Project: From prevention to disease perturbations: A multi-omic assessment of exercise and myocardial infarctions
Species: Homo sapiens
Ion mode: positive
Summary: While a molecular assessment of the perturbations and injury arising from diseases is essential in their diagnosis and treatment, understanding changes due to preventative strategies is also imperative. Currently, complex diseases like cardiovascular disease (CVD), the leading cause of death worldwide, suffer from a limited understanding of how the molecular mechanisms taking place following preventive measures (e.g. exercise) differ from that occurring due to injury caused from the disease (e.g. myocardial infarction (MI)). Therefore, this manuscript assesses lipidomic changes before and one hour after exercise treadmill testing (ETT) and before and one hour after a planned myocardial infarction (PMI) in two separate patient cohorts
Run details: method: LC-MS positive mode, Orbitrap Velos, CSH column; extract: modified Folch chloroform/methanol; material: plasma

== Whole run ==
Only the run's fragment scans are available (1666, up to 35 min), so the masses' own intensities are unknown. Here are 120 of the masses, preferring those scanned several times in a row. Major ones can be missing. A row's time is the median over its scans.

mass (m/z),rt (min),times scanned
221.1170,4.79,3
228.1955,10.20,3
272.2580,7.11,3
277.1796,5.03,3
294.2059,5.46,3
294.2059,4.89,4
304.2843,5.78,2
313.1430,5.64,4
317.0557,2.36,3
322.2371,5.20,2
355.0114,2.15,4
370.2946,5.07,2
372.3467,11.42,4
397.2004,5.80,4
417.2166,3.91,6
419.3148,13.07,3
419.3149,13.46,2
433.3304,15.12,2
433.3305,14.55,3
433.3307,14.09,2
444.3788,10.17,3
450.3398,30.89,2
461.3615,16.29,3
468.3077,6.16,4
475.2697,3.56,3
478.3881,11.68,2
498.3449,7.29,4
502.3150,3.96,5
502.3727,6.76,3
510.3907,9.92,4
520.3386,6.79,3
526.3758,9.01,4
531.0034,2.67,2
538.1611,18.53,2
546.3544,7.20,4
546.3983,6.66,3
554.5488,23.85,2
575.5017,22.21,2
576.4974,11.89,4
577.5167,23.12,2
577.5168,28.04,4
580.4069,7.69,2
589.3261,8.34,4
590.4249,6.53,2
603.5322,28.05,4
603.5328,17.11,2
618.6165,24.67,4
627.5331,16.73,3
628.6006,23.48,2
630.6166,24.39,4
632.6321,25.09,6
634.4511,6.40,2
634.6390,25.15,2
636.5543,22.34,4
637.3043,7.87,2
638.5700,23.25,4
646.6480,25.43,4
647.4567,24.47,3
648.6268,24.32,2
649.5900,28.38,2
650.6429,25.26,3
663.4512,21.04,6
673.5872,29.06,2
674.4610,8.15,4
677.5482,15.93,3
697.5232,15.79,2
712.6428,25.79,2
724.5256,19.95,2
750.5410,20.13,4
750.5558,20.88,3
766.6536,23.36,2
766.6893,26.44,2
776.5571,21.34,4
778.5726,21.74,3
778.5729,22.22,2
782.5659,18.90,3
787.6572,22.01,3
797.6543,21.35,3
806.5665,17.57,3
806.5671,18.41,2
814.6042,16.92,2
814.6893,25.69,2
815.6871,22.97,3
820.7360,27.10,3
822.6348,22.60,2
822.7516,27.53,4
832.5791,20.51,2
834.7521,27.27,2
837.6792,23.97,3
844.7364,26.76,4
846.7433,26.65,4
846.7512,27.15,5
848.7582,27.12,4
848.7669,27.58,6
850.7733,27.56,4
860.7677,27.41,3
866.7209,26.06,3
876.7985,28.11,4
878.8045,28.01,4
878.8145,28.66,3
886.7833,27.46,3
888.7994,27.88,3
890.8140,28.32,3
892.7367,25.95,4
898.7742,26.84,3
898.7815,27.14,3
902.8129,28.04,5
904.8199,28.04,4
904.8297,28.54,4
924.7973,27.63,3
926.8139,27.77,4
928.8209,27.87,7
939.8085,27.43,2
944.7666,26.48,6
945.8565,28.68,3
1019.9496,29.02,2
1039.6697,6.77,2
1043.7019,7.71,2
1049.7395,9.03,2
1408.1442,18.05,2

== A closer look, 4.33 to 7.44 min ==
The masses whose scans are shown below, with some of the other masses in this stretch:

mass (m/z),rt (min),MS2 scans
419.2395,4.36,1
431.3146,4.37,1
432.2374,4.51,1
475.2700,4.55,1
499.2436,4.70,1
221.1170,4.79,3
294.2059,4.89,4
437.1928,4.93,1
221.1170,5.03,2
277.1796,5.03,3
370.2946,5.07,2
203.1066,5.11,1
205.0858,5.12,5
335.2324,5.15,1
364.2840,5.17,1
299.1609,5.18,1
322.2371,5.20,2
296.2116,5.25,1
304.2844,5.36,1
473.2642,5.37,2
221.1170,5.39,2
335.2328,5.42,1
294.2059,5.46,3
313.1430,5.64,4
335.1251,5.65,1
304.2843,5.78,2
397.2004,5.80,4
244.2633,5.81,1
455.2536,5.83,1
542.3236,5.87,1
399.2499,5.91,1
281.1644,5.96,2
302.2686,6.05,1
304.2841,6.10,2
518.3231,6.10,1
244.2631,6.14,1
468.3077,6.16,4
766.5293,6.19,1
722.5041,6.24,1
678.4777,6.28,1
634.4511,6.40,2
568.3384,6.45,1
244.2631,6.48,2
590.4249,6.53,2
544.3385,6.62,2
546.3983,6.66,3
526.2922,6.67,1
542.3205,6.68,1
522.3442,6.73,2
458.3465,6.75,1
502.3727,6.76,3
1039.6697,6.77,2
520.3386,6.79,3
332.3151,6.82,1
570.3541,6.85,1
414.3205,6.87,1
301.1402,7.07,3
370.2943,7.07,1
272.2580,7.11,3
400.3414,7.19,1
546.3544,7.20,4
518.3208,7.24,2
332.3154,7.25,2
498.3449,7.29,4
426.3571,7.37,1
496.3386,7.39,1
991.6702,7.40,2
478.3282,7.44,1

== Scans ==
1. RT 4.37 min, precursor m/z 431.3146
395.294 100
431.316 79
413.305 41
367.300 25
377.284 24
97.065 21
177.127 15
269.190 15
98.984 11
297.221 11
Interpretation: [M+H]+ of C27H42O4; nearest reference CC(CCCC(C)C1CCC2C3C(O)CC4=CC(=O)CCC4(C)C3CCC12C)C(=O)O, or a close isomer.
Fragment ions: 97.065 C6H9O+; 177.127 C12H17O+; 269.190 C19H25O+; 297.221 C21H29O+; 367.300 C26H39O+ (CH2O2 + H2O lost); 377.284 C27H37O+ (3 H2O lost); 395.294 C27H39O2+ (2 H2O lost); 413.305 C27H41O3+ (H2O lost); 431.316 C27H43O4+ precursor

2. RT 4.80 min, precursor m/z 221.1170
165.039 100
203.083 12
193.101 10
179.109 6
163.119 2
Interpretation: The ion is C13H17O3+. This scan alone may not settle the call. Much of the strong signal is not assigned to this ion.

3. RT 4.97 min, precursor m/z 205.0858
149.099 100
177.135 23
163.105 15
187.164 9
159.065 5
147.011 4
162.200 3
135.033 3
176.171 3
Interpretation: Tentative composition C12H13O3+. This scan alone may not settle the call. Much of the strong signal is not assigned to this ion.

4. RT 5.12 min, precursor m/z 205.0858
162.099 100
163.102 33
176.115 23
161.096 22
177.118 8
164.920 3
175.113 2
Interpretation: Tentative composition C12H13O3+. This scan alone may not settle the call.

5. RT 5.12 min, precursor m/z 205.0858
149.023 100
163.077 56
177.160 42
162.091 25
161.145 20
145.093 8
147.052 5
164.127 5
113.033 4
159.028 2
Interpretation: Tentative composition C12H13O3+. This scan alone may not settle the call. Much of the strong signal is not assigned to this ion.

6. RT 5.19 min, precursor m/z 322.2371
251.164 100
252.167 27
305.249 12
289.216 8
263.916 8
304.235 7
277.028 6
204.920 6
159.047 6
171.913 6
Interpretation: The ion is C19H32NO3+. This scan alone may not settle the call. (p = 0.92).
Fragment ions: 251.164 C15H23O3+ (C4H9N lost)

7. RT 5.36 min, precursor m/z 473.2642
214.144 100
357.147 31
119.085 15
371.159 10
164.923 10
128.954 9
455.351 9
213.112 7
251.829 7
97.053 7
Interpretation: Tentative composition C26H37N2O6+. (p = 0.68). Likely class: Carboxylic acids and derivatives. This scan alone may not settle the call.
Fragment ions: 119.085 C9H11+; 213.112 C11H17O4+; 214.144 C11H20NO3+; 371.159 C20H23N2O5+

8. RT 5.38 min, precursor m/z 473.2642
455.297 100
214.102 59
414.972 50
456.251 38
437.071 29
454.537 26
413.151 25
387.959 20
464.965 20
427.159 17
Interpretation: Tentative composition C26H37N2O6+. This scan alone may not settle the call. Much of the strong signal is not assigned to this ion.

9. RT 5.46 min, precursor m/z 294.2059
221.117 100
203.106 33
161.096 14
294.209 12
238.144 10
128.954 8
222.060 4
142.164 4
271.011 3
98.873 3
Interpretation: Tentative composition C17H28NO3+. (p = 0.78).
Fragment ions: 161.096 C11H13O+; 221.117 C13H17O3+ (C4H11N lost); 238.144 C13H20NO3+ (C4H8 lost); 294.209 C17H28NO3+ precursor

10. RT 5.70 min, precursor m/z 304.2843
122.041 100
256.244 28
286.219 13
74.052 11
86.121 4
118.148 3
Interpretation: Tentative composition C17H38NO3+. This scan alone may not settle the call. Much of the strong signal is not assigned to this ion.

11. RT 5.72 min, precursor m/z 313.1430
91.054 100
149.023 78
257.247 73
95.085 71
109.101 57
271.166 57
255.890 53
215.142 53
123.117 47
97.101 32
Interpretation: Tentatively Benzyl butyl phthalate, CCCCOC(=O)c1ccccc1C(=O)OCc1ccccc1 or a related isomer (C19H20O4, [M+H]+). (p = 0.51).
Fragment ions: 91.054 C7H7+; 95.085 C7H11+; 97.101 C7H13+; 109.101 C8H13+; 123.117 C9H15+; 149.023 C8H5O3+

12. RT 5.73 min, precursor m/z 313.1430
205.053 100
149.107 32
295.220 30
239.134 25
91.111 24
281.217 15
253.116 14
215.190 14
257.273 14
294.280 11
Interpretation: Tentative composition C19H21O4+. This scan alone may not settle the call. Much of the strong signal is not assigned to this ion.

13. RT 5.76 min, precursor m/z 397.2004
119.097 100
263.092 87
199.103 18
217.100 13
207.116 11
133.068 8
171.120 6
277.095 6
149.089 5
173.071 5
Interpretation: The ion is C24H29O5+. This scan alone may not settle the call. Much of the strong signal is not assigned to this ion.

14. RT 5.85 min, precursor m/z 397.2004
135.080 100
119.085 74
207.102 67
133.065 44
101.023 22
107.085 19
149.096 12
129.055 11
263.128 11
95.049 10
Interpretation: Tentative composition C24H29O5+. (p = 0.58).
Chance of each structure for C24H30O6 [M+H-H2O]+: Dimethyldibenzylidene sorbitol, Cc1ccc(C2OC3COC(c4ccc(C)c(C)c4)OC3C(C(O)CO)O2)cc1C, p=0.10; Cc1cc(C)cc(C2OC3COC(c4cc(C)cc(C)c4)OC3C(C(O)CO)O2)c1, p=0.03; other, p=0.87
Fragment ions: 95.049 C6H7O+; 101.023 C4H5O3+; 107.085 C8H11+; 119.085 C9H11+; 129.055 C6H9O3+; 133.065 C9H9O+; 135.080 C9H11O+; 149.096 C10H13O+; 207.102 C12H15O3+; 263.128 C15H19O4+

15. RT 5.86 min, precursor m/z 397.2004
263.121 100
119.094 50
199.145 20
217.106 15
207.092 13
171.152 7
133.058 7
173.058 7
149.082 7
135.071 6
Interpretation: The ion is C24H29O5+. This scan alone may not settle the call. Much of the strong signal is not assigned to this ion.

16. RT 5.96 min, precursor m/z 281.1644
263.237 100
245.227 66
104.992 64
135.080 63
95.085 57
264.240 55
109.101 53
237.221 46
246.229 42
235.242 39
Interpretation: Small ions: 135.080 C9H11O+, 109.101 C8H13+, 95.085 C7H11+.

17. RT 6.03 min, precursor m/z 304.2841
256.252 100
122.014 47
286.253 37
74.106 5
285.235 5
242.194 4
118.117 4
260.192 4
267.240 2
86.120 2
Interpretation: Tentative composition C17H38NO3+. This scan alone may not settle the call.

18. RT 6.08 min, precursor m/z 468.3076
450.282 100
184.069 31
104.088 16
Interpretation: The ion is C22H47NO7P+. Much of the strong signal is not assigned to this ion.

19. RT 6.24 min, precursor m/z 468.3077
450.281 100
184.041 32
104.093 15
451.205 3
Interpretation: The ion is C22H47NO7P+. This scan alone may not settle the call. Much of the strong signal is not assigned to this ion.

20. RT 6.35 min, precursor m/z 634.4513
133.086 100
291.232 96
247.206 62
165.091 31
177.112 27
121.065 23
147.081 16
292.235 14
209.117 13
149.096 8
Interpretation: Tentatively Nonoxynol-9, CCCCCCCCCc1ccc(OCCOCCOCCOCCOCCOCCOCCOCCOCCO)cc1 (C33H60O10, [M+NH4]+). (p = 0.53). Likely class: Phenol ethers.
Chance of each structure for C33H60O10 [M+NH4]+: Nonoxynol-9, CCCCCCCCCc1ccc(OCCOCCOCCOCCOCCOCCOCCOCCOCCO)cc1, p=0.53; CCC(C)CCC(CC)c1ccc(OCCOCCOCCOCCOCCOCCOCCOCCOCCO)cc1, p=0.07; CCC(C)CC(C)(CC)c1ccc(OCCOCCOCCOCCOCCOCCOCCOCCOCCO)cc1, p=0.06; CCCCCCC(C)(C)c1ccc(OCCOCCOCCOCCOCCOCCOCCOCCOCCO)cc1, p=0.05; other, p=0.29
Fragment ions: 121.065 C8H9O+; 133.086 C6H13O3+; 147.081 C10H11O+; 149.096 C10H13O+; 165.091 C10H13O2+; 177.112 C8H17O4+; 209.117 C12H17O3+; 247.206 C17H27O+; 291.232 C19H31O2+

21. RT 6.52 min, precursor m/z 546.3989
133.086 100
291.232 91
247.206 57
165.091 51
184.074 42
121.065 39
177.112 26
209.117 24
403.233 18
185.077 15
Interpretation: Small ions: 165.091 C10H13O2+, 133.086 C6H13O3+, 121.065 C8H9O+. Possible markers: 133.086 (polyethylene glycol unit).

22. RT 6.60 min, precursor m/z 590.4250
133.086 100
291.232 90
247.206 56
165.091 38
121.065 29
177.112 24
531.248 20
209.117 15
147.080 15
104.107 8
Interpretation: Tentatively CCCCCCCCCc1ccc(OCCOCCOCCOCCOCCOCCOCCOCCO)cc1 or a related isomer (C31H56O9, [M+NH4]+). (p = 0.52). Likely class: Phenol ethers.
Chance of each structure for C31H56O9 [M+NH4]+: CCCCCCCCCc1ccc(OCCOCCOCCOCCOCCOCCOCCOCCO)cc1, p=0.40; CCCCCCC(C)(C)c1ccc(OCCOCCOCCOCCOCCOCCOCCOCCO)cc1, p=0.08; CCCCC(CCCC)c1ccc(OCCOCCOCCOCCOCCOCCOCCOCCO)cc1, p=0.04; CCC(C)CCC(CC)c1ccc(OCCOCCOCCOCCOCCOCCOCCOCCO)cc1, p=0.04; other, p=0.44
Fragment ions: 121.065 C8H9O+; 147.080 C10H11O+; 165.091 C10H13O2+; 209.117 C12H17O3+; 247.206 C17H27O+; 291.232 C19H31O2+

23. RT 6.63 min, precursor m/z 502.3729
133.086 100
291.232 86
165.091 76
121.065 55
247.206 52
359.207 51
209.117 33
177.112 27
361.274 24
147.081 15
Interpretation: Tentatively CCCCCCCCCc1ccc(OCCOCCOCCOCCOCCOCCO)cc1 or a related isomer (C27H48O7, [M+NH4]+). (p = 0.51). Likely class: Benzene and substituted derivatives.
Chance of each structure for C27H48O7 [M+NH4]+: CCCCCCCCCc1ccc(OCCOCCOCCOCCOCCOCCO)cc1, p=0.37; CCCCCCC(C)(C)c1ccc(OCCOCCOCCOCCOCCOCCO)cc1, p=0.29; CCC(C)CCC(CC)c1ccc(OCCOCCOCCOCCOCCOCCO)cc1, p=0.04; other, p=0.30
Fragment ions: 121.065 C8H9O+; 147.081 C10H11O+; 165.091 C10H13O2+; 209.117 C12H17O3+; 247.206 C17H27O+; 359.207 C18H31O7+

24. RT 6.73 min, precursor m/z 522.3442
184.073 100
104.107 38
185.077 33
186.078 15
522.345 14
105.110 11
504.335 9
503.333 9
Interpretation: Tentative composition C26H51NO7P+. What was isolated is the M+2 isotope of that ion. (p = 0.54)

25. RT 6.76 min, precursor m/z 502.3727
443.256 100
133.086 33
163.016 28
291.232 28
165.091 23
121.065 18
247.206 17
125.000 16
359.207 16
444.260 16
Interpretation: Tentative composition C27H52NO7+.

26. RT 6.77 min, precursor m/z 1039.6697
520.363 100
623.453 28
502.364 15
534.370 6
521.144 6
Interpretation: Tentative composition C52H101N2O14P2+. This scan alone may not settle the call. Much of the strong signal is not assigned to this ion.

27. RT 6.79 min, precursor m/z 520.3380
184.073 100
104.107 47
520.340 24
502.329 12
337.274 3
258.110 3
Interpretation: LPC 18:2, C26H50NO7P, [M+H]+; lysophosphatidylcholine by its class-specific fragments.
Fragment ions: 104.107 C5H14NO+; 184.073 C5H15NO4P+; 502.329 C26H49NO6P+ (H2O lost); 520.340 C26H51NO7P+ precursor

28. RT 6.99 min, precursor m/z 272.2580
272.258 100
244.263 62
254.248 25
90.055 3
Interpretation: C16H34NO2+; most likely C16H33NO2 as [M+H]+. No structure assigned. (p = 0.84).
Fragment ions: 90.055 C3H8NO2+; 244.263 C15H34NO+ (CO lost); 254.248 C16H32NO+ (H2O lost); 272.258 C16H34NO2+ precursor

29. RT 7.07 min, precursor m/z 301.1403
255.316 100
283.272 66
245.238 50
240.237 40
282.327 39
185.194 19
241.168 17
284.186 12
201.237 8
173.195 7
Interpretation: Tentative composition C16H22NaO4+. This scan alone may not settle the call.

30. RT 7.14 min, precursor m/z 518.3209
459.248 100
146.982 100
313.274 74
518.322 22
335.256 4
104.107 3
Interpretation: A weak lead: LPC 16:0, C24H50NO7P, [M+Na]+. (p = 0.64).
Fragment ions: 146.982 C2H5NaO4P+; 313.274 C19H37O3+; 459.248 C21H41NaO7P+ (C3H9N lost); 518.322 C24H50NNaO7P+ precursor

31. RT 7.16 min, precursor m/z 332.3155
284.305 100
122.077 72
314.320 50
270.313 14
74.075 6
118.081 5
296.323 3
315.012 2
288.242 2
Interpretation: Tentative composition C19H42NO3+. This scan alone may not settle the call.

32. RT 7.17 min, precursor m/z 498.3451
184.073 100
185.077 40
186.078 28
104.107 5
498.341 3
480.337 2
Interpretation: Tentative composition C24H51NO7P+. (p = 0.90) Likely class: Glycerophospholipids. What was isolated is the M+2 isotope of that ion.

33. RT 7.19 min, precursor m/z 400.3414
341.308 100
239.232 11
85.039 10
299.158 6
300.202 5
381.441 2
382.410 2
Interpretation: Tentative composition C23H46NO4+. This scan alone may not settle the call.

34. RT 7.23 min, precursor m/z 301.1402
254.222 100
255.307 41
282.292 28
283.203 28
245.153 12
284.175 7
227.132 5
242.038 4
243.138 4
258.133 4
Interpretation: The ion is C16H22NaO4+. This scan alone may not settle the call.

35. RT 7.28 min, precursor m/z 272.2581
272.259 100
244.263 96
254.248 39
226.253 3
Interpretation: C16H34NO2+; most likely C16H33NO2 as [M+H]+. No structure assigned. (p = 0.84).
Fragment ions: 244.263 C15H34NO+ (CO lost); 254.248 C16H32NO+ (H2O lost); 272.259 C16H34NO2+ precursor

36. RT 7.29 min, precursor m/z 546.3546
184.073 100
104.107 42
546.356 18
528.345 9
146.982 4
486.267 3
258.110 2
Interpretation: Probably LPC 20:3, C28H52NO7P, as [M+H]+. (p = 0.72).
Fragment ions: 104.107 C5H14NO+; 184.073 C5H15NO4P+; 528.345 C28H51NO6P+ (H2O lost); 546.356 C28H53NO7P+ precursor

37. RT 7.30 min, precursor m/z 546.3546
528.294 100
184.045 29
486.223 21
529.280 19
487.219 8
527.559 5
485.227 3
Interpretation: The ion is C28H53NO7P+. This scan alone may not settle the call. Much of the strong signal is not assigned to this ion.

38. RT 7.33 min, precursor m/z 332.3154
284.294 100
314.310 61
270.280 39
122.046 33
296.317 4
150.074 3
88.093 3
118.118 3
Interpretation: The ion is C19H42NO3+. (p = 0.92).
Fragment ions: 270.280 C17H36NO+ (C2H6O2 lost); 284.294 C18H38NO+ (CH4O2 lost)

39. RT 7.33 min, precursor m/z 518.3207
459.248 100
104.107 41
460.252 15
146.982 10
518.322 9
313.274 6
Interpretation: Probably LPC 16:0, C24H50NO7P, as [M+Na]+. (p = 0.72).
Fragment ions: 104.107 C5H14NO+; 146.982 C2H5NaO4P+; 313.274 C19H37O3+; 459.248 C21H41NaO7P+ (C3H9N lost); 518.322 C24H50NNaO7P+ precursor

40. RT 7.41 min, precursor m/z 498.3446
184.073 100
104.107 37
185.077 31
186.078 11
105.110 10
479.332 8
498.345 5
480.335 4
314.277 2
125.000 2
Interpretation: Tentative composition C24H51NO7P+. (p = 0.87) Likely class: Glycerophospholipids. What was isolated is the M+2 isotope of that ion.

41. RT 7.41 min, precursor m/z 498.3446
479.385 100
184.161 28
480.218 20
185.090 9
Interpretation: Tentative composition C24H51NO7P+. What was isolated is the M+2 isotope of that ion.

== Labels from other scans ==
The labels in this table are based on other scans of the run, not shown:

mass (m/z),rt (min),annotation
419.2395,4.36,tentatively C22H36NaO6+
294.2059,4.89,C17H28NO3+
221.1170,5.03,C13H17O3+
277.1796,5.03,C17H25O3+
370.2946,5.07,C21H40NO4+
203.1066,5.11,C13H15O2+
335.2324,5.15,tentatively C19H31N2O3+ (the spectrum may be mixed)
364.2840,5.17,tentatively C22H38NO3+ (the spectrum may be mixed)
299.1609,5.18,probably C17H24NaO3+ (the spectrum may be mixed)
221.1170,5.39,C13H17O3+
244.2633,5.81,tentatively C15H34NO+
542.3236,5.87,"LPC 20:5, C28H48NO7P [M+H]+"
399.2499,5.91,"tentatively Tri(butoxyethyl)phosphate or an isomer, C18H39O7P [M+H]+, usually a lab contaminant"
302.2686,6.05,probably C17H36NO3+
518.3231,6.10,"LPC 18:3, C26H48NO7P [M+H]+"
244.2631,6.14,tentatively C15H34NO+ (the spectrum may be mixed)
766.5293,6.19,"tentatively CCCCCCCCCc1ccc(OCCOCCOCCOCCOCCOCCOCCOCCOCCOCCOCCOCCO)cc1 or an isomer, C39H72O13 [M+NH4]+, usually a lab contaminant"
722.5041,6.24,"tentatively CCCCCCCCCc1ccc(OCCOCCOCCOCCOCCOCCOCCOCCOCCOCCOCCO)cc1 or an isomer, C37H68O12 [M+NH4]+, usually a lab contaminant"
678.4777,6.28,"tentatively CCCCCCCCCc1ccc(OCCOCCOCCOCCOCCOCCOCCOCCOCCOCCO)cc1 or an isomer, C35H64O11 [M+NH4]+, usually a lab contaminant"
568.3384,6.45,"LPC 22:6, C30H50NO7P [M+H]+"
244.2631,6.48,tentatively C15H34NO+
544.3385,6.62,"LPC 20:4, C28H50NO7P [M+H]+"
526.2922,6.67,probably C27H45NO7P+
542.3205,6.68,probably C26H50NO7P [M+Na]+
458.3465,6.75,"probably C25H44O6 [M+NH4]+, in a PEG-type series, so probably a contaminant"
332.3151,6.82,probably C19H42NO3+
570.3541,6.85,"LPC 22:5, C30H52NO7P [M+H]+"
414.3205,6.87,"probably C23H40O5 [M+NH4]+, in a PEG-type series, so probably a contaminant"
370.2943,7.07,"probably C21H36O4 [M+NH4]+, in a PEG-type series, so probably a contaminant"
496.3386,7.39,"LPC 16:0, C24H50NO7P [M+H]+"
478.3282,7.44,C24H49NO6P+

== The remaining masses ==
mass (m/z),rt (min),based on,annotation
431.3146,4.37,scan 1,"tentatively CC(CCCC(C)C1CCC2C3C(O)CC4=CC(=O)CCC4(C)C3CCC12C)C(=O)O or an isomer, C27H42O4 [M+H]+"
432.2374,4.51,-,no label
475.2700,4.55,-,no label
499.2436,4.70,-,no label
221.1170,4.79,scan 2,probably C13H17O3+ (the spectrum may be mixed)
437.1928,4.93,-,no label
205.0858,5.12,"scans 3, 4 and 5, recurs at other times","tentatively C12H13O3+ (the spectrum may be mixed) (perhaps background, or a peak's tail)"
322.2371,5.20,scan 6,probably C19H32NO3+
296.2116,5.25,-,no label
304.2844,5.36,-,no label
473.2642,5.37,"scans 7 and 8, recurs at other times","tentatively C26H37N2O6+ (perhaps background, or a peak's tail)"
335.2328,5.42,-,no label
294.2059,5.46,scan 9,tentatively C17H28NO3+
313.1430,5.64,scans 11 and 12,"tentatively Benzyl butyl phthalate or an isomer, C19H20O4 [M+H]+, usually a lab contaminant"
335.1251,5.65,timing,"probably [M+Na]+ of the molecule that gives 313.1430 (tentatively Benzyl butyl phthalate or an isomer), usually a lab contaminant"
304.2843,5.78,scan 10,tentatively C17H38NO3+ (the spectrum may be mixed)
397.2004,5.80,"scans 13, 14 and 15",probably C24H29O5+ (the spectrum may be mixed)
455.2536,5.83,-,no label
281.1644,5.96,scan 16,no label
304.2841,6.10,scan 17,tentatively C17H38NO3+
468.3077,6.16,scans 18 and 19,probably C22H47NO7P+ (the spectrum may be mixed)
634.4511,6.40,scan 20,"tentatively Nonoxynol-9, C33H60O10 [M+NH4]+, usually a lab contaminant"
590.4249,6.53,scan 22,"tentatively CCCCCCCCCc1ccc(OCCOCCOCCOCCOCCOCCOCCOCCO)cc1 or an isomer, C31H56O9 [M+NH4]+, usually a lab contaminant"
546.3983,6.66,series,"probably an ethoxylated polymer, one of a series 44.026 Da apart in neutral mass"
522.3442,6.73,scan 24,perhaps an isotope peak of C26H51NO7P+
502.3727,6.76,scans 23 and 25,"tentatively CCCCCCCCCc1ccc(OCCOCCOCCOCCOCCOCCO)cc1 or an isomer, C27H48O7 [M+NH4]+, usually a lab contaminant"
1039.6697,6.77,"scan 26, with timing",probably [2M+H]+ of the molecule that gives 520.3386 (LPC 18:2)
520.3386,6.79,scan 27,"LPC 18:2, C26H50NO7P [M+H]+"
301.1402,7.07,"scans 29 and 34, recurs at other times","tentatively C16H22NaO4+ (perhaps background, or a peak's tail)"
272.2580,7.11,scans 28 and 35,probably C16H33NO2 [M+H]+
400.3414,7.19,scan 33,tentatively C23H46NO4+
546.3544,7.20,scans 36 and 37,"likely LPC 20:3, C28H52NO7P [M+H]+"
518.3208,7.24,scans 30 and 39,"likely LPC 16:0, C24H50NO7P [M+Na]+"
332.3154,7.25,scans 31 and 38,tentatively C19H42NO3+
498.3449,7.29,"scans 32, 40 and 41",perhaps an isotope peak of C24H51NO7P+
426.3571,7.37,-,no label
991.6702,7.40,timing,probably [2M+H]+ of the molecule that gives 496.3386 (LPC 16:0)

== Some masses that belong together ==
- At 5.64 min, 2 masses probably come from one molecule, tentatively Benzyl butyl phthalate or an isomer (C19H20O4), usually a lab contaminant: 313.1430 [M+H]+ and 335.1251 [M+Na]+.
- At 6.79 min, 2 masses probably come from one molecule, LPC 18:2 (C26H50NO7P): 520.3386 [M+H]+ and 1039.6697 [2M+H]+.
- At 7.39 min, 2 masses probably come from one molecule, LPC 16:0 (C24H50NO7P): 496.3386 [M+H]+ and 991.6702 [2M+H]+.